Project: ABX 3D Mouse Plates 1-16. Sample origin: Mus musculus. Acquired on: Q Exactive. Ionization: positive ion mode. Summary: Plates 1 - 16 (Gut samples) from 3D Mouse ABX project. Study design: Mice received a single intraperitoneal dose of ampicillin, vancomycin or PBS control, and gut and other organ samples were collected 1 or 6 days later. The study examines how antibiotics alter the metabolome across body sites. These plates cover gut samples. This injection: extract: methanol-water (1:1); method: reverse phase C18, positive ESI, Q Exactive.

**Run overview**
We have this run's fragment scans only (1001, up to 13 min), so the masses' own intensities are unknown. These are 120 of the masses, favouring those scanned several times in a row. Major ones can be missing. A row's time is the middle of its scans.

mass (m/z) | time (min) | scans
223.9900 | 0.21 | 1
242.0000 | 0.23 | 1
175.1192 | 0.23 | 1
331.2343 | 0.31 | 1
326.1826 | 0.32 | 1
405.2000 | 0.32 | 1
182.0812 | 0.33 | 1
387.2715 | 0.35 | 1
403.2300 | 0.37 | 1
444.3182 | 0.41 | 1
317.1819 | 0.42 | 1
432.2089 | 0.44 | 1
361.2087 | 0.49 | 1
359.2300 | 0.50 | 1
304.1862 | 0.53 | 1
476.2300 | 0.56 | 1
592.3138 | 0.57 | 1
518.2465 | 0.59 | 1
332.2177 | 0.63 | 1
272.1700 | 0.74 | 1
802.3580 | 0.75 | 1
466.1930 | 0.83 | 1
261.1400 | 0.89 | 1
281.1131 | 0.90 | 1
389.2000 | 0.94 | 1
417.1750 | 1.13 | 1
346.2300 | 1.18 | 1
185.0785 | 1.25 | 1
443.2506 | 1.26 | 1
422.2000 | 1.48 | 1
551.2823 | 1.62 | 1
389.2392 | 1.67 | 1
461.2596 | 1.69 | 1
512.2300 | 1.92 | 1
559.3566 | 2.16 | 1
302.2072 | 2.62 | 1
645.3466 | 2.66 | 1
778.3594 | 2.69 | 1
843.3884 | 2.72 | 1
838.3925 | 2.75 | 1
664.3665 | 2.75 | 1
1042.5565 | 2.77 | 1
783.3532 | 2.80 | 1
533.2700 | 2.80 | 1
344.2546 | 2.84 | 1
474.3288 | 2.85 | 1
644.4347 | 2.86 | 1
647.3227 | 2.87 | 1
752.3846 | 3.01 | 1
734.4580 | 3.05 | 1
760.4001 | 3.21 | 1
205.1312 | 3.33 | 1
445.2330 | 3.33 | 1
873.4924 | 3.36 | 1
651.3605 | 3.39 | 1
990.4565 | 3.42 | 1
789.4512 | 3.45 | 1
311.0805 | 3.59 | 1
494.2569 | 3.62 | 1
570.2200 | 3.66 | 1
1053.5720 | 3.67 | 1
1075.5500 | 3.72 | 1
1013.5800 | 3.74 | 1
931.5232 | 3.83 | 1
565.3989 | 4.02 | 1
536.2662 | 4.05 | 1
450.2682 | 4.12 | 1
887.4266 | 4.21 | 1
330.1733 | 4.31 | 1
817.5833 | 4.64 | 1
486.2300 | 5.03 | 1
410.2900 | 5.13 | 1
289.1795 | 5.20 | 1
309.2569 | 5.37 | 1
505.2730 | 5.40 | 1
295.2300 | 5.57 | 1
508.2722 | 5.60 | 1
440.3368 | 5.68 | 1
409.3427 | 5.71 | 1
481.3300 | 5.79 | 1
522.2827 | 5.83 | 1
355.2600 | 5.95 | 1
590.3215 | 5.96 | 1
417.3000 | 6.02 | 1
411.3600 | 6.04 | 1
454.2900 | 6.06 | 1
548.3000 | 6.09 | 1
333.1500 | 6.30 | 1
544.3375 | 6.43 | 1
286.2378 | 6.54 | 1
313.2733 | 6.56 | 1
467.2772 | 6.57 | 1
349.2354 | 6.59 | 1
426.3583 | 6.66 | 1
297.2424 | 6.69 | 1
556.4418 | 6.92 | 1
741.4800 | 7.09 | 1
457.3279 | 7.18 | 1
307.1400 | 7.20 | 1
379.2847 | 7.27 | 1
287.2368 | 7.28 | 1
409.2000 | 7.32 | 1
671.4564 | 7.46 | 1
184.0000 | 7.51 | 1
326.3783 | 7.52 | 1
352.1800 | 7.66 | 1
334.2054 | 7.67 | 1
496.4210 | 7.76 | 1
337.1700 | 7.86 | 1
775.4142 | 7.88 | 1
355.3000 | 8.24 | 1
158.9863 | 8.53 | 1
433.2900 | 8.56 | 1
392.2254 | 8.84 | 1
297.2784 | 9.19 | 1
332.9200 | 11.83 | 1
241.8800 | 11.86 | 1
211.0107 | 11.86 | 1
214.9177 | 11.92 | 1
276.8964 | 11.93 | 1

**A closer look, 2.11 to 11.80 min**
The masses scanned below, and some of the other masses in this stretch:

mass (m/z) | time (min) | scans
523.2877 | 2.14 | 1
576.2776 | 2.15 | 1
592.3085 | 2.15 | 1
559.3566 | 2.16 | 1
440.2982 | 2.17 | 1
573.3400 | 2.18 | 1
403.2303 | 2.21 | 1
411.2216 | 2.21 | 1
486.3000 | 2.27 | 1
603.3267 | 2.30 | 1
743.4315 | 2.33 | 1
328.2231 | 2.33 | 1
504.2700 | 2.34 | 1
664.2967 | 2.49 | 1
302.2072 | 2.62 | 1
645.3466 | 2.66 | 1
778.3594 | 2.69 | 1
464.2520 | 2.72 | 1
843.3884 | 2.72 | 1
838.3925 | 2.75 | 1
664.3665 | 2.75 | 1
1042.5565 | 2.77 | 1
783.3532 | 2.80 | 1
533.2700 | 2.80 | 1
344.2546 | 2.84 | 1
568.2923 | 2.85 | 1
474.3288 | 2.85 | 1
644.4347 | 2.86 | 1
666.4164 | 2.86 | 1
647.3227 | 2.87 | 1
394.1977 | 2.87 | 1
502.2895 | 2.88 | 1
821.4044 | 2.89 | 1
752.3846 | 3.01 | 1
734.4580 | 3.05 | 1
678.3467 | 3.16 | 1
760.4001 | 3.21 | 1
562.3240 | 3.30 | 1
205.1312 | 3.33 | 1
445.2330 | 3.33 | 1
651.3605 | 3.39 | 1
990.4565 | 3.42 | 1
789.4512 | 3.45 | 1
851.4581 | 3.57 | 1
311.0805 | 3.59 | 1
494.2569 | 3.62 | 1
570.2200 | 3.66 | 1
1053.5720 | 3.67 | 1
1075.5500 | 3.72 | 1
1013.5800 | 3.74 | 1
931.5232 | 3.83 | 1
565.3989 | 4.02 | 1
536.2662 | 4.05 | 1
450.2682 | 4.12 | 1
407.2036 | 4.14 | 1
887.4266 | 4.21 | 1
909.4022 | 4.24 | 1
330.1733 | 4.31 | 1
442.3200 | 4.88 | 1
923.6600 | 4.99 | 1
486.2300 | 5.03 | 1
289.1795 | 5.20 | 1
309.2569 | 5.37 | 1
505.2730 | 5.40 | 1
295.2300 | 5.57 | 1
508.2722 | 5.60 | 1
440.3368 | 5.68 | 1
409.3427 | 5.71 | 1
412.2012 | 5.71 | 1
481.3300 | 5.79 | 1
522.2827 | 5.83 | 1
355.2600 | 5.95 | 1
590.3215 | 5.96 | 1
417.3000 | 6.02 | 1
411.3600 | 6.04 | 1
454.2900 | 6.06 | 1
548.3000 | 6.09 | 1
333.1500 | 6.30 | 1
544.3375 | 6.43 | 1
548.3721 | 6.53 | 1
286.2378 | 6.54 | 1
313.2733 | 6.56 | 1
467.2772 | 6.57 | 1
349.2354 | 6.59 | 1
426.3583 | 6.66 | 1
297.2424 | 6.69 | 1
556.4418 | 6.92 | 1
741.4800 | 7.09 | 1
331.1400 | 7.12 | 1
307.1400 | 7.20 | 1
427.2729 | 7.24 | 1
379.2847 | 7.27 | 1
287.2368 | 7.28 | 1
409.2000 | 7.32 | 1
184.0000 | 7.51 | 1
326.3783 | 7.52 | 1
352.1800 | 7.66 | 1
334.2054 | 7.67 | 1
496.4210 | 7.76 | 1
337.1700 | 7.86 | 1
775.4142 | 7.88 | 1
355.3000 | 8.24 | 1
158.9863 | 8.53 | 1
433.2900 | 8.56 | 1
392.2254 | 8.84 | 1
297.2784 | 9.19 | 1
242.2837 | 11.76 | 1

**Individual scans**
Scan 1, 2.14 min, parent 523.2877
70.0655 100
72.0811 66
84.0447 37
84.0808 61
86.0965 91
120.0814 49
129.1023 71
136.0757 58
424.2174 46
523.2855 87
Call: Likely formula C22H40N6O7 ([M+Na]+, ion C22H40N6NaO7+). This ion alone may not settle the call. Estimated probability 0.74.
Peaks: 70.0655 C4H8N+; 72.0811 C4H10N+; 84.0447 C4H6NO+; 84.0808 C5H10N+; 86.0965 C5H12N+; 120.0814 C8H10N+; 129.1023 C6H13N2O+; 136.0757 C8H10NO+; 424.2174 C17H31N5NaO6+ loss of C5H9NO; 523.2855 C22H40N6NaO7+ (precursor)

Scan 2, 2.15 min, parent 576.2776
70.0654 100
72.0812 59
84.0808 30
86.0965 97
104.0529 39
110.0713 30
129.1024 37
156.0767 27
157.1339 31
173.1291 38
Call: Small ions: 173.1291 C8H17N2O2+, 157.1339 C8H17N2O+, 156.0767 C6H10N3O2+, 129.1024 C6H13N2O+, 110.0713 C5H8N3+, 86.0965 C5H12N+, 84.0808 C5H10N+, 72.0812 C4H10N+, 70.0654 C4H8N+. Commonly read as 110.0713 (histidine immonium), 86.0965 (leucine or isoleucine immonium), 84.0808 (lysine or pipecolate immonium), though other structures fit. Formula candidates: C25H42N3O12+ 0.21. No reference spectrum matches.

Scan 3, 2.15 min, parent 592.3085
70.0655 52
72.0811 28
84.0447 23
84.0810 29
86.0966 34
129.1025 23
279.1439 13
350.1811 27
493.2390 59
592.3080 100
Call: Ion formula probably C25H43N7NaO8+. Estimated probability 0.65.
Peaks: 70.0655 C4H8N+; 72.0811 C4H10N+; 84.0447 C4H6NO+; 84.0810 C5H10N+; 86.0966 C5H12N+; 129.1025 C6H13N2O+; 592.3080 C25H43N7NaO8+ (precursor)

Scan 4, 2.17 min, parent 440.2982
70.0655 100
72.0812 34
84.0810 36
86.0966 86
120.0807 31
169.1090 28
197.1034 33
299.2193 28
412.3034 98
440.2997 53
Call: Ion formula probably C20H38N7O4+. This ion alone may not settle the call. Estimated probability 0.68.
Peaks: 70.0655 C4H8N+; 72.0812 C4H10N+; 84.0810 C5H10N+; 86.0966 C5H12N+; 120.0807 C8H10N+; 169.1090 C7H13N4O+; 197.1034 C8H13N4O2+; 299.2193 C13H27N6O2+; 412.3034 C19H38N7O3+ loss of CO; 440.2997 C20H38N7O4+ (precursor)

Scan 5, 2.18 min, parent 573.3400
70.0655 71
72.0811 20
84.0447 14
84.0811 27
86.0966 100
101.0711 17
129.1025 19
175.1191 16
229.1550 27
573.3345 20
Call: Small ions: 129.1025 C6H13N2O+, 101.0711 C4H9N2O+, 86.0966 C5H12N+, 84.0811 C5H10N+, 84.0447 C4H6NO+, 72.0811 C4H10N+, 70.0655 C4H8N+. Commonly read as 86.0966 (leucine or isoleucine immonium), 84.0811 (lysine or pipecolate immonium), 70.0655 (proline immonium), though other structures fit. Formula: undetermined. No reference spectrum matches.

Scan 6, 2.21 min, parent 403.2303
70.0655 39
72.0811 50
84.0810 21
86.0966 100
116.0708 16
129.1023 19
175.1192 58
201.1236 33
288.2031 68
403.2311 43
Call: Likely formula C16H30N6O6 ([M+H]+, ion C16H31N6O6+). Estimated probability 0.98. Class: Polypeptides.
Peaks: 70.0655 C4H8N+; 72.0811 C4H10N+; 84.0810 C5H10N+; 86.0966 C5H12N+; 116.0708 C5H10NO2+; 129.1023 C6H13N2O+; 175.1192 C6H15N4O2+; 201.1236 C9H17N2O3+; 288.2031 C12H26N5O3+; 403.2311 C16H31N6O6+ (precursor)

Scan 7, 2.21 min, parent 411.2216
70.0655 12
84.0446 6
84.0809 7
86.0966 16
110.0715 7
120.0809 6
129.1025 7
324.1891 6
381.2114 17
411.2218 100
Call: Precursor loses CH2O to 381.2114. Small ions: 129.1025 C6H13N2O+, 120.0809 C8H10N+, 110.0715 C5H8N3+, 86.0966 C5H12N+, 84.0809 C5H10N+, 84.0446 C4H6NO+, 70.0655 C4H8N+. Commonly read as 120.0809 (phenylalanine immonium), 110.0715 (histidine immonium), 86.0966 (leucine or isoleucine immonium), though other structures fit. Formula: undetermined. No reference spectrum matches.

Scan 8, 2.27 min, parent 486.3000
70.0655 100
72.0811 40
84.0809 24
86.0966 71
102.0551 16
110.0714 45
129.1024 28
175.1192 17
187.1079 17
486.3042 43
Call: Formula candidates: C24H44N3O5S+ 0.78. If right, neutral C24H43N3O5S, [M+H]+. Assuming C24H44N3O5S+: fragment formulas: 187.1079 C8H15N2O3+, 129.1024 C6H13N2O+, 110.0714 C5H8N3+, 102.0551 C4H8NO2+, 86.0966 C5H12N+, 84.0809 C5H10N+, 72.0811 C4H10N+, 70.0655 C4H8N+. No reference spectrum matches.

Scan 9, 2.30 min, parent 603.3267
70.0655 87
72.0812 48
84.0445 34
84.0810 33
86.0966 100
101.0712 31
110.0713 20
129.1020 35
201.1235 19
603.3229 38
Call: Small ions: 110.0713 C5H8N3+, 101.0712 C4H9N2O+, 86.0966 C5H12N+, 84.0810 C5H10N+, 84.0445 C4H6NO+, 72.0812 C4H10N+, 70.0655 C4H8N+. Commonly read as 110.0713 (histidine immonium), 86.0966 (leucine or isoleucine immonium), 84.0810 (lysine or pipecolate immonium), though other structures fit. Formula candidates: C32H47N2O9+ 0.11. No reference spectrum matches.

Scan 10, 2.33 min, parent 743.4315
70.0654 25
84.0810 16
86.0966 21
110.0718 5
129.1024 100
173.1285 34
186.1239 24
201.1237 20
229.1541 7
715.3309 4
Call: Small ions: 129.1024 C6H13N2O+, 86.0966 C5H12N+, 84.0810 C5H10N+, 70.0654 C4H8N+. Commonly read as 86.0966 (leucine or isoleucine immonium), 84.0810 (lysine or pipecolate immonium), 70.0654 (proline immonium), though other structures fit. Formula: undetermined. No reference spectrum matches.

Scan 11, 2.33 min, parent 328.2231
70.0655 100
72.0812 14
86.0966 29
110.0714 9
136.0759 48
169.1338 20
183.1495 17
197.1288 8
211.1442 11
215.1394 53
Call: Tentatively Ile-Pro-Val, CCC(C)C(N)C(=O)N1CCCC1C(=O)NC(C(=O)O)C(C)C or a related isomer (C16H29N3O4, [M+H]+). Estimated probability 0.52.
Peaks: 70.0655 C4H8N+; 72.0812 C4H10N+; 86.0966 C5H12N+; 110.0714 C5H8N3+; 136.0759 C8H10NO+; 169.1338 C9H17N2O+; 183.1495 C10H19N2O+; 197.1288 C10H17N2O2+; 211.1442 C11H19N2O2+; 215.1394 C10H19N2O3+

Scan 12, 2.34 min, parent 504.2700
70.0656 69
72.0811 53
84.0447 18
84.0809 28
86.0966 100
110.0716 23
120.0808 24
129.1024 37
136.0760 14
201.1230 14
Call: Small ions: 136.0760 C8H10NO+, 129.1024 C6H13N2O+, 120.0808 C8H10N+, 110.0716 C5H8N3+, 86.0966 C5H12N+, 84.0809 C5H10N+, 84.0447 C4H6NO+, 72.0811 C4H10N+, 70.0656 C4H8N+. Commonly read as 120.0808 (phenylalanine immonium), 110.0716 (histidine immonium), 86.0966 (leucine or isoleucine immonium), though other structures fit. Formula candidates: C26H38N3O7+ 0.37. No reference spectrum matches.

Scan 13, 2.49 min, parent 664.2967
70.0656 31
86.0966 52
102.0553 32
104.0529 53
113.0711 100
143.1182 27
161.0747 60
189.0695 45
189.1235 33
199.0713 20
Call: Likely formula C26H45N7O11S ([M+H]+, ion C26H46N7O11S+). Estimated probability 0.90.
Peaks: 70.0656 C4H8N+; 86.0966 C5H12N+; 102.0553 C4H8NO2+; 104.0529 C4H10NS+; 113.0711 C5H9N2O+; 143.1182 C7H15N2O+; 161.0747 C6H13N2OS+; 189.1235 C8H17N2O3+; 199.0713 C8H11N2O4+

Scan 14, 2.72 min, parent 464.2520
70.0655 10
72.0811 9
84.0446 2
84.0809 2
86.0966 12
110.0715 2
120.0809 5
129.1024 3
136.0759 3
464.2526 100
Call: Likely formula C25H35N3O4 ([M+Na]+, ion C25H35N3NaO4+). Estimated probability 0.91. Class: Phenols. This ion alone may not settle the call.
Peaks: 70.0655 C4H8N+; 72.0811 C4H10N+; 84.0446 C4H6NO+; 84.0809 C5H10N+; 86.0966 C5H12N+; 110.0715 C5H8N3+; 120.0809 C8H10N+; 129.1024 C6H13N2O+; 136.0759 C8H10NO+; 464.2526 C25H35N3NaO4+ (precursor)

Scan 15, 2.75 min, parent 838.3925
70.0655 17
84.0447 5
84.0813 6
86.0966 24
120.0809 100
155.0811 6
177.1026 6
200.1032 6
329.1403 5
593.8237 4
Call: Small ions: 120.0809 C8H10N+, 86.0966 C5H12N+, 84.0813 C5H10N+, 70.0655 C4H8N+. Commonly read as 120.0809 (phenylalanine immonium), 86.0966 (leucine or isoleucine immonium), 70.0655 (proline immonium), though other structures fit. Formula: undetermined. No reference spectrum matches.

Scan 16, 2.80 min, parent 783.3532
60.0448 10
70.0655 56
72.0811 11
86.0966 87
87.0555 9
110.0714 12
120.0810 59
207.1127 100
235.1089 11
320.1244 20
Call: Small ions: 120.0810 C8H10N+, 110.0714 C5H8N3+, 87.0555 C3H7N2O+, 86.0966 C5H12N+, 72.0811 C4H10N+, 70.0655 C4H8N+, 60.0448 C2H6NO+. Commonly read as 120.0810 (phenylalanine immonium), 86.0966 (leucine or isoleucine immonium), 70.0655 (proline immonium), though other structures fit. Formula: undetermined. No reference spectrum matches.

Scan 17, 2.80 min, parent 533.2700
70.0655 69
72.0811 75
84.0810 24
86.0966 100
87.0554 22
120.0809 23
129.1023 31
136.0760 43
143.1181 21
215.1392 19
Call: Ion formula probably C25H37N6O7+. A better scan would help confirm this. Estimated probability 0.80.
Peaks: 70.0655 C4H8N+; 72.0811 C4H10N+; 84.0810 C5H10N+; 86.0966 C5H12N+; 87.0554 C3H7N2O+; 120.0809 C8H10N+; 129.1023 C6H13N2O+; 136.0760 C8H10NO+; 143.1181 C7H15N2O+; 215.1392 C10H19N2O3+

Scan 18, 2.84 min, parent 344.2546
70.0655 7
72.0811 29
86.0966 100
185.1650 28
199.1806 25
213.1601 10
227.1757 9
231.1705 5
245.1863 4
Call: Tentatively Val-Leu-Ile, CCC(C)C(NC(=O)C(CC(C)C)NC(=O)C(N)C(C)C)C(=O)O or a related isomer (C17H33N3O4, [M+H]+). Estimated probability 0.51.
Peaks: 70.0655 C4H8N+; 72.0811 C4H10N+; 86.0966 C5H12N+; 185.1650 C10H21N2O+; 199.1806 C11H23N2O+; 213.1601 C11H21N2O2+; 227.1757 C12H23N2O2+; 231.1705 C11H23N2O3+; 245.1863 C12H25N2O3+ loss of C5H9NO

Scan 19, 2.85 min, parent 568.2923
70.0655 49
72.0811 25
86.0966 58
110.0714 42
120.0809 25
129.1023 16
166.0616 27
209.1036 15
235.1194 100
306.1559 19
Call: Ion formula probably C25H42N7O6S+. Estimated probability 0.67.
Peaks: 70.0655 C4H8N+; 72.0811 C4H10N+; 86.0966 C5H12N+; 110.0714 C5H8N3+; 120.0809 C8H10N+; 129.1023 C6H13N2O+; 166.0616 C7H8N3O2+; 209.1036 C9H13N4O2+; 235.1194 C11H15N4O2+; 306.1559 C14H20N5O3+
Structure candidates for C25H41N7O6S [M+H]+, most likely first: CCC(C)C(NC(=O)C(C)NC(=O)C(Cc1cnc[nH]1)NC(=O)C1CCCN1)C(=O)NC(CCSC)C(=O)O (in silico) (9%); CSCCC(NC(=O)C(CC(C)C)NC(=O)C(C)NC(=O)C(Cc1cnc[nH]1)NC(=O)C1CCCN1)C(=O)O (in silico) (3%); other (88%)

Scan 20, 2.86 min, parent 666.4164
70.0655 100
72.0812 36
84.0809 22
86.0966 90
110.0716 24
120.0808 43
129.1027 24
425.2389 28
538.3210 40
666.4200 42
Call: Likely formula C30H57N7O8 ([M+Na]+, ion C30H57N7NaO8+). This ion alone may not settle the call. Estimated probability 0.91.
Peaks: 70.0655 C4H8N+; 72.0812 C4H10N+; 84.0809 C5H10N+; 86.0966 C5H12N+; 110.0716 C5H8N3+; 120.0808 C8H10N+; 129.1027 C6H13N2O+; 538.3210 C24H45N5NaO7+; 666.4200 C30H57N7NaO8+ (precursor)

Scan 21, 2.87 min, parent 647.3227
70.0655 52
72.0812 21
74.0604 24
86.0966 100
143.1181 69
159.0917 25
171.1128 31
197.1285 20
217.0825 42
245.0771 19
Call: Ion formula probably C27H47N6O12+. Estimated probability 0.65.
Peaks: 70.0655 C4H8N+; 72.0812 C4H10N+; 74.0604 C3H8NO+; 86.0966 C5H12N+; 143.1181 C7H15N2O+; 159.0917 C10H11N2+; 171.1128 C8H15N2O2+; 197.1285 C10H17N2O2+; 217.0825 C8H13N2O5+; 245.0771 C9H13N2O6+

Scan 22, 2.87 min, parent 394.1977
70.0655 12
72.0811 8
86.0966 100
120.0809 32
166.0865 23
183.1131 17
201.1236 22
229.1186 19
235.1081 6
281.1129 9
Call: Likely formula C19H27N3O6 ([M+H]+, ion C19H28N3O6+). Estimated probability 0.99.
Peaks: 70.0655 C4H8N+; 72.0811 C4H10N+; 86.0966 C5H12N+; 120.0809 C8H10N+; 166.0865 C9H12NO2+; 183.1131 C9H15N2O2+; 201.1236 C9H17N2O3+; 229.1186 C10H17N2O4+; 235.1081 C12H15N2O3+; 281.1129 C13H17N2O5+

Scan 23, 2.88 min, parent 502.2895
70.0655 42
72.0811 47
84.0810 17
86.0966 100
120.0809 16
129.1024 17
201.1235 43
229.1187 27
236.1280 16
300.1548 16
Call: Likely formula C22H39N5O8 ([M+H]+, ion C22H40N5O8+). Estimated probability 0.79.
Peaks: 70.0655 C4H8N+; 72.0811 C4H10N+; 84.0810 C5H10N+; 86.0966 C5H12N+; 120.0809 C8H10N+; 129.1024 C6H13N2O+; 201.1235 C9H17N2O3+; 229.1187 C10H17N2O4+; 236.1280 C13H18NO3+; 300.1548 C13H22N3O5+

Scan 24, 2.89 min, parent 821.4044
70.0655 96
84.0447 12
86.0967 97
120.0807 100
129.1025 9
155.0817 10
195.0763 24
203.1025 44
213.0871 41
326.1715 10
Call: Likely formula C37H56N8O13 ([M+H]+, ion C37H57N8O13+). Estimated probability 0.81.
Peaks: 70.0655 C4H8N+; 84.0447 C4H6NO+; 86.0967 C5H12N+; 120.0807 C8H10N+; 129.1025 C6H13N2O+; 155.0817 C7H11N2O2+; 195.0763 C9H11N2O3+; 203.1025 C8H15N2O4+; 213.0871 C9H13N2O4+
Structure candidates for C37H56N8O13 [M+H]+, most likely first: CC(C)CC(NC(=O)C(NC(=O)C(N)CCC(=O)O)C(C)O)C(=O)NC(Cc1ccccc1)C(=O)NC(CCC(N)=O)C(=O)N1CCCC1C(=O)NC(CO)C(=O)O (in silico) (10%); other (90%)

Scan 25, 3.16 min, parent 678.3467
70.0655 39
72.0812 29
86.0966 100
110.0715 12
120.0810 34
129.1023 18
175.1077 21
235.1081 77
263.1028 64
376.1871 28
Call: Likely formula C31H47N7O10 ([M+H]+, ion C31H48N7O10+). Estimated probability 0.92.
Peaks: 70.0655 C4H8N+; 72.0812 C4H10N+; 86.0966 C5H12N+; 110.0715 C5H8N3+; 120.0810 C8H10N+; 129.1023 C6H13N2O+; 175.1077 C7H15N2O3+; 235.1081 C12H15N2O3+; 263.1028 C13H15N2O4+; 376.1871 C19H26N3O5+
Structure candidates for C31H47N7O10 [M+H]+, most likely first: CC(C)CC(NC(=O)C(Cc1ccccc1)NC(=O)C(N)CC(=O)O)C(=O)NC(C)C(=O)NCC(=O)NCC(=O)NC(C(=O)O)C(C)C (in silico) (19%); other (81%)

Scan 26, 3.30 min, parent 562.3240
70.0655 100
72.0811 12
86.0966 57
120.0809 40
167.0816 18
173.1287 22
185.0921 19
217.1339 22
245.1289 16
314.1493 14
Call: Likely formula C28H43N5O7 ([M+H]+, ion C28H44N5O7+). Estimated probability 0.98.
Peaks: 70.0655 C4H8N+; 72.0811 C4H10N+; 86.0966 C5H12N+; 120.0809 C8H10N+; 167.0816 C8H11N2O2+; 173.1287 C8H17N2O2+; 185.0921 C8H13N2O3+; 217.1339 C13H17N2O+; 245.1289 C14H17N2O2+; 314.1493 C17H20N3O3+
Structure candidates for C28H43N5O7 [M+H]+, most likely first: CCC(C)C(NC(=O)C(CO)NC(=O)C1CCCN1C(=O)C(N)Cc1ccccc1)C(=O)NC(C(=O)O)C(C)C (in silico) (19%); other (81%)

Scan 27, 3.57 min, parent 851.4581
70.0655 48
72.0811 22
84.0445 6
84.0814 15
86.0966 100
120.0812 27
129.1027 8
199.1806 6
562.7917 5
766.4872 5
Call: Small ions: 129.1027 C6H13N2O+, 120.0812 C8H10N+, 86.0966 C5H12N+, 84.0814 C5H10N+, 84.0445 C4H6NO+, 72.0811 C4H10N+, 70.0655 C4H8N+. Commonly read as 120.0812 (phenylalanine immonium), 86.0966 (leucine or isoleucine immonium), 70.0655 (proline immonium), though other structures fit. Formula: undetermined. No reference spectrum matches.

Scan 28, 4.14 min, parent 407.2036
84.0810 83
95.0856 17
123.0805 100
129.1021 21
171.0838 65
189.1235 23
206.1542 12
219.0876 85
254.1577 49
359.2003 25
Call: Likely formula C18H34N2O4S2 ([M+H]+, ion C18H35N2O4S2+). Estimated probability 0.92.
Peaks: 84.0810 C5H10N+; 95.0856 C7H11+; 123.0805 C8H11O+; 129.1021 C6H13N2O+; 171.0838 C9H15OS+; 189.1235 C8H17N2O3+; 206.1542 C13H20NO+; 219.0876 C10H19OS2+; 254.1577 C14H24NOS+; 359.2003 C17H31N2O4S+ loss of CH4S
Structure candidates for C18H34N2O4S2 [M+H]+, most likely first: CSCCC(CCCCC(=O)NCCCCC(NC(C)=O)C(=O)O)SC (in silico) (12%); other (88%)

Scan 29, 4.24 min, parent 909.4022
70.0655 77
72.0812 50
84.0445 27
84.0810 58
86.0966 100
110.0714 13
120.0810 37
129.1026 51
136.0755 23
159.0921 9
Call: Small ions: 159.0921 C10H11N2+, 129.1026 C6H13N2O+, 120.0810 C8H10N+, 110.0714 C5H8N3+, 86.0966 C5H12N+, 84.0810 C5H10N+, 84.0445 C4H6NO+, 72.0812 C4H10N+, 70.0655 C4H8N+. Commonly read as 120.0810 (phenylalanine immonium), 86.0966 (leucine or isoleucine immonium), 84.0810 (lysine or pipecolate immonium), though other structures fit. Formula: undetermined. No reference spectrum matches.

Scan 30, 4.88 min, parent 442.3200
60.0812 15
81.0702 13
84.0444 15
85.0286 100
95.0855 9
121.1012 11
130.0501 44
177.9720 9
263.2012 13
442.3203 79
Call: Small ions: 130.0501 C5H8NO3+, 121.1012 C9H13+, 95.0855 C7H11+, 85.0286 C4H5O2+, 84.0444 C4H6NO+, 81.0702 C6H9+, 60.0812 C3H10N+. Commonly read as 85.0286 (the acylcarnitine marker), though other structures fit. Formula: undetermined. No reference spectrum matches.

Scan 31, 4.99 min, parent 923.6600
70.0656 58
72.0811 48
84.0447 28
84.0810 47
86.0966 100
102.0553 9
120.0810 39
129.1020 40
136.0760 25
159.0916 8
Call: Small ions: 159.0916 C10H11N2+, 136.0760 C8H10NO+, 120.0810 C8H10N+, 102.0553 C4H8NO2+, 86.0966 C5H12N+, 84.0810 C5H10N+, 84.0447 C4H6NO+, 72.0811 C4H10N+, 70.0656 C4H8N+. Commonly read as 136.0760 (tyrosine immonium), 120.0810 (phenylalanine immonium), 86.0966 (leucine or isoleucine immonium), though other structures fit. Formula: undetermined. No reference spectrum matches.

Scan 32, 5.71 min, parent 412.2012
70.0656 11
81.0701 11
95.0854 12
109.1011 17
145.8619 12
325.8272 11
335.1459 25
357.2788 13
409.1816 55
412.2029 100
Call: Small ions: 109.1011 C8H13+, 95.0854 C7H11+, 81.0701 C6H9+, 70.0656 C4H8N+. Commonly read as 70.0656 (proline immonium), though other structures fit. Formula: undetermined. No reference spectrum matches.

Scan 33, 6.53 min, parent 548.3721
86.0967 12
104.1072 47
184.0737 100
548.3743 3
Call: Tentatively the lipid LPC 20:2 (C28H54NO7P, [M+H]+). Estimated probability 0.59.
Peaks: 86.0967 C5H12N+; 104.1072 C5H14NO+; 184.0737 C5H15NO4P+; 548.3743 C28H55NO7P+ (precursor)

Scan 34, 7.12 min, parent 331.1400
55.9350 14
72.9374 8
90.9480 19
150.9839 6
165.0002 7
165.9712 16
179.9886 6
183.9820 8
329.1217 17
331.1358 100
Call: Formula: undetermined. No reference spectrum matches.

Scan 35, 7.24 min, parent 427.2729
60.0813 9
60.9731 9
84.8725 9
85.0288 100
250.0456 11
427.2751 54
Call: Small ions: 85.0288 C4H5O2+, 60.0813 C3H10N+. Commonly read as 85.0288 (the acylcarnitine marker), though other structures fit. Formula: undetermined. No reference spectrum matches.

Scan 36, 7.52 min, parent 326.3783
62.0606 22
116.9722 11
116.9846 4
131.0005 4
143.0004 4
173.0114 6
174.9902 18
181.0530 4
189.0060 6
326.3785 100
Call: Ion formula probably C22H48N+. A better scan would help confirm this.

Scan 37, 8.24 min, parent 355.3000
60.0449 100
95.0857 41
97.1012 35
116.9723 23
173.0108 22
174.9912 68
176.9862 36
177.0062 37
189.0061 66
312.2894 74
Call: Small ions: 97.1012 C7H13+, 95.0857 C7H11+, 60.0449 C2H6NO+. Formula: undetermined. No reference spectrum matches.

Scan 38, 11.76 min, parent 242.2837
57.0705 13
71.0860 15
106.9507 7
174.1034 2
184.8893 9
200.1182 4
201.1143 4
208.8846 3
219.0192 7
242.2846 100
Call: The ion is C16H36N+.

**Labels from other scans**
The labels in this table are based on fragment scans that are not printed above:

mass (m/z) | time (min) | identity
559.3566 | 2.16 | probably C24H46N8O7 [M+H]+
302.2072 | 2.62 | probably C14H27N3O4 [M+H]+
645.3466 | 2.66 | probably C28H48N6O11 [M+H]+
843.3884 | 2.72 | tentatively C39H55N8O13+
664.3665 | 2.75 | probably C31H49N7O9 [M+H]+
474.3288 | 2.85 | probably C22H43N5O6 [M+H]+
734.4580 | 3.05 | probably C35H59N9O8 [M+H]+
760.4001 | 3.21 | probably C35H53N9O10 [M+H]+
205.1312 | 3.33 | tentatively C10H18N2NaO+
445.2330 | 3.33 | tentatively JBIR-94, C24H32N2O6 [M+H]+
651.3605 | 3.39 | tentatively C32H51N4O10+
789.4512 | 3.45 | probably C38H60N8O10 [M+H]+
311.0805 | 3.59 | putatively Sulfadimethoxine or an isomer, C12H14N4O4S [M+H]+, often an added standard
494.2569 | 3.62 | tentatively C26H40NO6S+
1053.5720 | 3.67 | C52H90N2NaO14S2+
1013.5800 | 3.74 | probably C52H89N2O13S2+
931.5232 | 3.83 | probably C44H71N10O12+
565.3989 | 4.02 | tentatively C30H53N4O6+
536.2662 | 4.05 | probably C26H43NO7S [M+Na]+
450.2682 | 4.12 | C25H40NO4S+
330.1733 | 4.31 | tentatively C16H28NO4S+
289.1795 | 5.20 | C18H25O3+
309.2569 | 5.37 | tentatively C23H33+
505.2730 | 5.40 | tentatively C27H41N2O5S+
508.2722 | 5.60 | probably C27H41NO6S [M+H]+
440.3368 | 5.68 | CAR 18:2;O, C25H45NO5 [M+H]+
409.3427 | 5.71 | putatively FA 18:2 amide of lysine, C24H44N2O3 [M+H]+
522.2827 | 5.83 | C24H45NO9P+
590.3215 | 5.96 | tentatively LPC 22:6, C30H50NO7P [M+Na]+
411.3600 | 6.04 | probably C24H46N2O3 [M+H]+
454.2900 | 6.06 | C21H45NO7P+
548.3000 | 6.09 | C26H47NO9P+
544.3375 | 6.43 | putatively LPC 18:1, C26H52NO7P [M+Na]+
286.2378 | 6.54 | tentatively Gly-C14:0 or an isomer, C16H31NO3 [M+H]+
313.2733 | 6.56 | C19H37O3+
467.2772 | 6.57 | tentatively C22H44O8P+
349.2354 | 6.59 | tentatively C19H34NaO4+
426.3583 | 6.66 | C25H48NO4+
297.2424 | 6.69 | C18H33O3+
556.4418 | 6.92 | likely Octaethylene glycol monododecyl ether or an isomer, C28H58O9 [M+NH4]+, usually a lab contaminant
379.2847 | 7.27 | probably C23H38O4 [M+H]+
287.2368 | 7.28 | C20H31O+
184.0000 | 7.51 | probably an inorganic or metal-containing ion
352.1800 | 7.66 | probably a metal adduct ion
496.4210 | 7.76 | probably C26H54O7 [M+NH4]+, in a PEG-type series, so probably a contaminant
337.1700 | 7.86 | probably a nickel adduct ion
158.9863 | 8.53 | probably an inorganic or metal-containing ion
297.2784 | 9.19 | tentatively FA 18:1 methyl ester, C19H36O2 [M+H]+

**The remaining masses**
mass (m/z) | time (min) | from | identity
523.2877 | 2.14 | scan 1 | probably C22H40N6O7 [M+Na]+
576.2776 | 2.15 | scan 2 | no label
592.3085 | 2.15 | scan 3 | tentatively C25H43N7NaO8+
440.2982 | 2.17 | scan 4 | tentatively C20H38N7O4+
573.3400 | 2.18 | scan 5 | no label
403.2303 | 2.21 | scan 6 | probably C16H30N6O6 [M+H]+
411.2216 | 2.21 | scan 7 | no label
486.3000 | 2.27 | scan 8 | no label
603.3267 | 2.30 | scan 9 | no label
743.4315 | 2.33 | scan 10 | no label
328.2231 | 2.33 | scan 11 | tentatively Ile-Pro-Val or an isomer, C16H29N3O4 [M+H]+
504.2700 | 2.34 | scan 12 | no label
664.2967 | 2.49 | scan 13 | probably C26H45N7O11S [M+H]+
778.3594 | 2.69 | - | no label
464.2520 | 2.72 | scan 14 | probably C25H35N3O4 [M+Na]+
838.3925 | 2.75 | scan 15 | no label
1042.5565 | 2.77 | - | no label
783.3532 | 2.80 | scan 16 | no label
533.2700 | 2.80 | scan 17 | tentatively C25H37N6O7+
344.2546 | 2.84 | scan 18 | tentatively Val-Leu-Ile or an isomer, C17H33N3O4 [M+H]+
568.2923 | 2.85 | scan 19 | tentatively C25H42N7O6S+
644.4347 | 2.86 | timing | probably [M+H]+ of the molecule that gives 666.4164 (C30H57N7O8)
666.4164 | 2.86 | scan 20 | probably C30H57N7O8 [M+Na]+
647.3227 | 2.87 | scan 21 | tentatively C27H47N6O12+
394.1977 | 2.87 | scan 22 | probably C19H27N3O6 [M+H]+
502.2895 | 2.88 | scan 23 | probably C22H39N5O8 [M+H]+
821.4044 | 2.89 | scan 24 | probably C37H56N8O13 [M+H]+
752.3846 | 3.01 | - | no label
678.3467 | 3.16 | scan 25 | probably C31H47N7O10 [M+H]+
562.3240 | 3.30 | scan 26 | probably C28H43N5O7 [M+H]+
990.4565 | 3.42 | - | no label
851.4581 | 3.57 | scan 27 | no label
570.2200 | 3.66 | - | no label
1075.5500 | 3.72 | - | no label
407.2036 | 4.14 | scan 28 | probably C18H34N2O4S2 [M+H]+
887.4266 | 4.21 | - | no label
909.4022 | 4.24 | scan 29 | no label
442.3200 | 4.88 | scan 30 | no label
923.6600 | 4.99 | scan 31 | no label
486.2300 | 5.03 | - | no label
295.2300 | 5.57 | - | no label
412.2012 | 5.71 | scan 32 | no label
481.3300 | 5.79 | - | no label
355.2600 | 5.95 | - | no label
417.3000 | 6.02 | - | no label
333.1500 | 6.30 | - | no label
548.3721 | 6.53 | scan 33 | tentatively LPC 20:2, C28H54NO7P [M+H]+
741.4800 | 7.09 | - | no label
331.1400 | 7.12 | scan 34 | no label
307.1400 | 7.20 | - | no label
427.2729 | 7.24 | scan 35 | no label
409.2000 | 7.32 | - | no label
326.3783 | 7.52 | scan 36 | tentatively C22H48N+
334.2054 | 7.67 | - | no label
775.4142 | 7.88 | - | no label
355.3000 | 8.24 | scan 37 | no label
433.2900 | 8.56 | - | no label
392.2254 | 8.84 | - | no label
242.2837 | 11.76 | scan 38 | probably C16H36N+

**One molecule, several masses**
- At 2.86 min, 2 masses probably come from one molecule, C30H57N7O8: 666.4164 [M+Na]+ and 644.4347 [M+H]+.